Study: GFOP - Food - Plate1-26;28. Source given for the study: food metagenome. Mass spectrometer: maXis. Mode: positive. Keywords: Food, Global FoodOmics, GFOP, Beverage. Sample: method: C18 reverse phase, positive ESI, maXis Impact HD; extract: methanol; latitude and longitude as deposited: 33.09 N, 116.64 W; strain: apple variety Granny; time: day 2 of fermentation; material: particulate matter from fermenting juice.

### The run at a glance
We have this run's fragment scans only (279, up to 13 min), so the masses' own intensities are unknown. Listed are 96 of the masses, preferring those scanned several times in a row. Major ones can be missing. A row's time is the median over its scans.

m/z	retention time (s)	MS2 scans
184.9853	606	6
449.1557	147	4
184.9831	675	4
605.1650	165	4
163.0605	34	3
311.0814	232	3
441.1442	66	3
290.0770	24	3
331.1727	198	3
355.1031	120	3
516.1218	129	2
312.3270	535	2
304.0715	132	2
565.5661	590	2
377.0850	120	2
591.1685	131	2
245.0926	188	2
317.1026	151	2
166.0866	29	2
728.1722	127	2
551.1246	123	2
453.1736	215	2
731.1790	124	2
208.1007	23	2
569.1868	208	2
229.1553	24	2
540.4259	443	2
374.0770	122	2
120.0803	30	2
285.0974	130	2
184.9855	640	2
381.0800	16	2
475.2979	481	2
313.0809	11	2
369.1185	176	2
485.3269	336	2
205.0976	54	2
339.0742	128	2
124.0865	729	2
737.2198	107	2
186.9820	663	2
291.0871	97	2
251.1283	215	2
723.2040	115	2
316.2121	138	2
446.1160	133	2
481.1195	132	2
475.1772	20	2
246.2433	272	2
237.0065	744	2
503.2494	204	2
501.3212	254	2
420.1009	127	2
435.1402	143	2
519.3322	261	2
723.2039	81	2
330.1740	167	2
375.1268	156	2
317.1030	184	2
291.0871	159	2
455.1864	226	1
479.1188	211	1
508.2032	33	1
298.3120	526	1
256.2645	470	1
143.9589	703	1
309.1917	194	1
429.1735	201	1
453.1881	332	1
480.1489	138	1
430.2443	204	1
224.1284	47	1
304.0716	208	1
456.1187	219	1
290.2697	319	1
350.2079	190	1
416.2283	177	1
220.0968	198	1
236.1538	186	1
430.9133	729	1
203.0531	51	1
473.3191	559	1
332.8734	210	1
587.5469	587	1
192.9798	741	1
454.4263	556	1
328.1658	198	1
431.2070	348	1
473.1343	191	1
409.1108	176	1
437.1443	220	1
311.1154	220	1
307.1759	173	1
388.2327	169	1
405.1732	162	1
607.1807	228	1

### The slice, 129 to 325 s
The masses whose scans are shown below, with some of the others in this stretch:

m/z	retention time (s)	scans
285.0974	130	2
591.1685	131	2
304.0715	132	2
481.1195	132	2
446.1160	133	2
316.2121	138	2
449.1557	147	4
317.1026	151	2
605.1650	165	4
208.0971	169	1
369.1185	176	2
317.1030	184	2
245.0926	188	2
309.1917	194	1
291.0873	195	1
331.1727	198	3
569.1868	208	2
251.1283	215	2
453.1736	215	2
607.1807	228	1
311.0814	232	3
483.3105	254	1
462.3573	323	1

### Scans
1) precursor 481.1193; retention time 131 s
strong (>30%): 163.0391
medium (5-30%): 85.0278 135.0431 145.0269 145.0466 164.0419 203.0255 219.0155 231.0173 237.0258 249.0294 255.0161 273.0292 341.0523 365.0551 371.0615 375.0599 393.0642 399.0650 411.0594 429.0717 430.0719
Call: Precursor ion composition C18H16F3N8O5+; no structure assigned.
Assigned peaks:
393.0642 C17H7F2N8O2+
375.0599 C13H8FN8O5+ (C5H8F2 lost)
341.0523 C16H6F3N5O+•
85.0278 C4H5O2+

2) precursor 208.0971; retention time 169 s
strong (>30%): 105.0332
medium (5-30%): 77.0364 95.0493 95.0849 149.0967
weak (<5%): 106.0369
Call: Composition C11H14NO3+; not identified further. (p = 1.00).
Assigned peaks:
149.0967 C10H13O+ (CHNO2 lost)
105.0332 C7H5O+ (C4H9NO2 lost)
95.0849 C7H11+ (C4H3NO3 lost)
95.0493 C6H7O+ (C5H7NO2 lost)

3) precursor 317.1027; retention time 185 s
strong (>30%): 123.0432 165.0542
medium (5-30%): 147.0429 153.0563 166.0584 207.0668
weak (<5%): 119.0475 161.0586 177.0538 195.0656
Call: Composition C17H17O6+; not identified further. Possibly formed in the source. (p = 0.94).
Assigned peaks:
195.0656 C10H11O4+ (C7H6O2 lost)
165.0542 C9H9O3+ (C8H8O3 lost)
147.0429 C9H7O2+ (C8H10O4 lost)
123.0432 C7H7O2+ (C10H10O4 lost)

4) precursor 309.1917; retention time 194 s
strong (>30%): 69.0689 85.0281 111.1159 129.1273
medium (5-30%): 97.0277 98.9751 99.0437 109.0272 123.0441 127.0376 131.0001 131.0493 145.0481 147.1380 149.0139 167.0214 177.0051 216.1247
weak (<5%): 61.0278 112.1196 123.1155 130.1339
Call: Likely formula C14H28O7 ([M+H]+, ion C14H29O7+). (p = 0.98).
Assigned peaks:
147.1380 C8H19O2+ (C6H10O5 lost)
131.0493 C9H7O+
129.1273 C8H17O+ (C6H12O6 lost)
123.0441 C7H7O2+
111.1159 C8H15+ (C6H14O7 lost)
109.0272 C6H5O2+
99.0437 C5H7O2+
97.0277 C5H5O2+
85.0281 C4H5O2+
69.0689 C5H9+
61.0278 C2H5O2+

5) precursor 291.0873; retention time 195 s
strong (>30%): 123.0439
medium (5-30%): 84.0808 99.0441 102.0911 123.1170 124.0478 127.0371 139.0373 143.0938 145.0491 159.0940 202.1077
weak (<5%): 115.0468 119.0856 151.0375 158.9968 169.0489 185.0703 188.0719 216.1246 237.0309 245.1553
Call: Likely formula C15H14O6 ([M+H]+, ion C15H15O6+). (p = 0.97).
Assigned peaks:
169.0489 C8H9O4+ (C7H6O2 lost)
145.0491 C6H9O4+ (C9H6O2 lost)
123.0439 C7H7O2+ (C8H8O4 lost)
99.0441 C5H7O2+ (C10H8O4 lost)
Possible structures for C15H14O6 [M+H]+ (probability):
3-Hydroxyphloretin, O=C(CCc1ccc(O)c(O)c1)c1c(O)cc(O)cc1O, p=10%
other, p=90%

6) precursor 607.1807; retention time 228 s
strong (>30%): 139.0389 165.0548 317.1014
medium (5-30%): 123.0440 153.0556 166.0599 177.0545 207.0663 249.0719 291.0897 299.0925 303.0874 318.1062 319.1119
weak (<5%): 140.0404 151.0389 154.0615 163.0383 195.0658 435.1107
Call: Likely formula C32H30O12 ([M+H]+, ion C32H31O12+). (p = 0.97).
Assigned peaks:
317.1014 C17H17O6+
195.0658 C10H11O4+
177.0545 C10H9O3+
165.0548 C9H9O3+
163.0383 C9H7O3+
139.0389 C7H7O3+
123.0440 C7H7O2+
Possible structures for C32H30O12 [M+H]+ (probability):
CC(c1c(O)cc(O)c2c1OC(c1ccc(O)c(O)c1)C(O)C2)c1c(O)cc(O)c2c1OC(c1ccc(O)c(O)c1)C(O)C2, p=32%
CC(c1c(O)cc2c(c1O)CC(O)C(c1ccc(O)c(O)c1)O2)c1c(O)cc(O)c2c1OC(c1ccc(O)c(O)c1)C(O)C2, p=15%
CCc1c(O)cc(O)c2c1OC(c1ccc(O)c(O)c1)C(O)C2c1c(O)cc(O)c2c1OC(c1ccc(O)c(O)c1)C(O)C2, p=13%
Cc1c(O)c(Cc2c(O)cc(O)c3c2OC(c2ccc(O)c(O)c2)C(O)C3)c(O)c2c1OC(c1ccc(O)c(O)c1)C(O)C2, p=4%
other, p=36%

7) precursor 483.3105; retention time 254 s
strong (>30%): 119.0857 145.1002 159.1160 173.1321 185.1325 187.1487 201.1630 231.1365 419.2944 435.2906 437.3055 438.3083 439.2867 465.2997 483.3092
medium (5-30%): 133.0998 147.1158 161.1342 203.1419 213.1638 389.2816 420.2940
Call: Composition C30H43O5+; not identified further. (p = 1.00).
Assigned peaks:
483.3092 C30H43O5+ precursor
465.2997 C30H41O4+ (H2O lost)
437.3055 C29H41O3+ (CH2O2 lost)
419.2944 C29H39O2+ (CH2O2 + H2O lost)
213.1638 C16H21+
203.1419 C14H19O+
201.1630 C15H21+
187.1487 C14H19+
185.1325 C14H17+
173.1321 C13H17+
159.1160 C12H15+
147.1158 C11H15+
145.1002 C11H13+
119.0857 C9H11+

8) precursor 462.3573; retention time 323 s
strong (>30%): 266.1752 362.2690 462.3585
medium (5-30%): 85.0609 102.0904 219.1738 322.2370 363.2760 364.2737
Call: Likely formula C28H47NO4 ([M+H]+, ion C28H48NO4+). (p = 0.98).
Assigned peaks:
462.3585 C28H48NO4+ precursor
363.2760 C22H37NO3+•
362.2690 C22H36NO3+ (C6H12O lost)
322.2370 C19H32NO3+ (C9H16O lost)
266.1752 C15H24NO3+ (C13H24O lost)
219.1738 C15H23O+
102.0904 C5H12NO+
Possible structures for C28H47NO4 [M+H]+ (probability):
CC(C)(C)c1cc(CCC(=O)OCCN2C(C)(C)CC(O)CC2(C)C)cc(C(C)(C)C)c1O (in silico), p=18%
CC(C)(C)c1cc(CCC(=O)OC2CC(C)(C)N(CCO)C(C)(C)C2)cc(C(C)(C)C)c1O, p=6%
CCCCc1cc(CCC(=O)OCCN2C(C)(C)CC(O)CC2(C)C)cc(CCCC)c1O, p=5%
other, p=71%

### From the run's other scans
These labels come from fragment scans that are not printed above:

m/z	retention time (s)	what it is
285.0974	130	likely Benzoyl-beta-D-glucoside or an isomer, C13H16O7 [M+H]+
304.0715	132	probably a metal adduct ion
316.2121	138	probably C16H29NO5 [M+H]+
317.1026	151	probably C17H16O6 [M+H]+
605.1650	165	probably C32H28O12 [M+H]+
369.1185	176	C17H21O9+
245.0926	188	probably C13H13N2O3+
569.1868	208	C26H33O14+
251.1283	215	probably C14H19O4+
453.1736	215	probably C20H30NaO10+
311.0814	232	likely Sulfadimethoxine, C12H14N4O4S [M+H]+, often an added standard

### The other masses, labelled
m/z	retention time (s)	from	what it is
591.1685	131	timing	probably [2M+Na]+ of the molecule that gives 285.0974 (likely Benzoyl-beta-D-glucoside or an isomer)
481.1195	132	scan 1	C18H16F3N8O5+
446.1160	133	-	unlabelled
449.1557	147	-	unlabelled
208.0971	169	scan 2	C11H14NO3+
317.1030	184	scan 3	probably C17H17O6+
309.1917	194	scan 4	probably C14H28O7 [M+H]+
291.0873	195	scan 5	probably C15H14O6 [M+H]+
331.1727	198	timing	probably [M+Na]+ of the molecule that gives 309.1917 (C14H28O7)
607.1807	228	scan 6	probably C32H30O12 [M+H]+
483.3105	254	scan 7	C30H43O5+
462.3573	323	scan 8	probably C28H47NO4 [M+H]+

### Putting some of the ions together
- At 130 s, 2 masses probably come from one molecule, likely Benzoyl-beta-D-glucoside or an isomer (C13H16O7): 285.0974 [M+H]+ and 591.1685 [2M+Na]+.
- At 194 s, 2 masses probably come from one molecule, C14H28O7: 309.1917 [M+H]+ and 331.1727 [M+Na]+.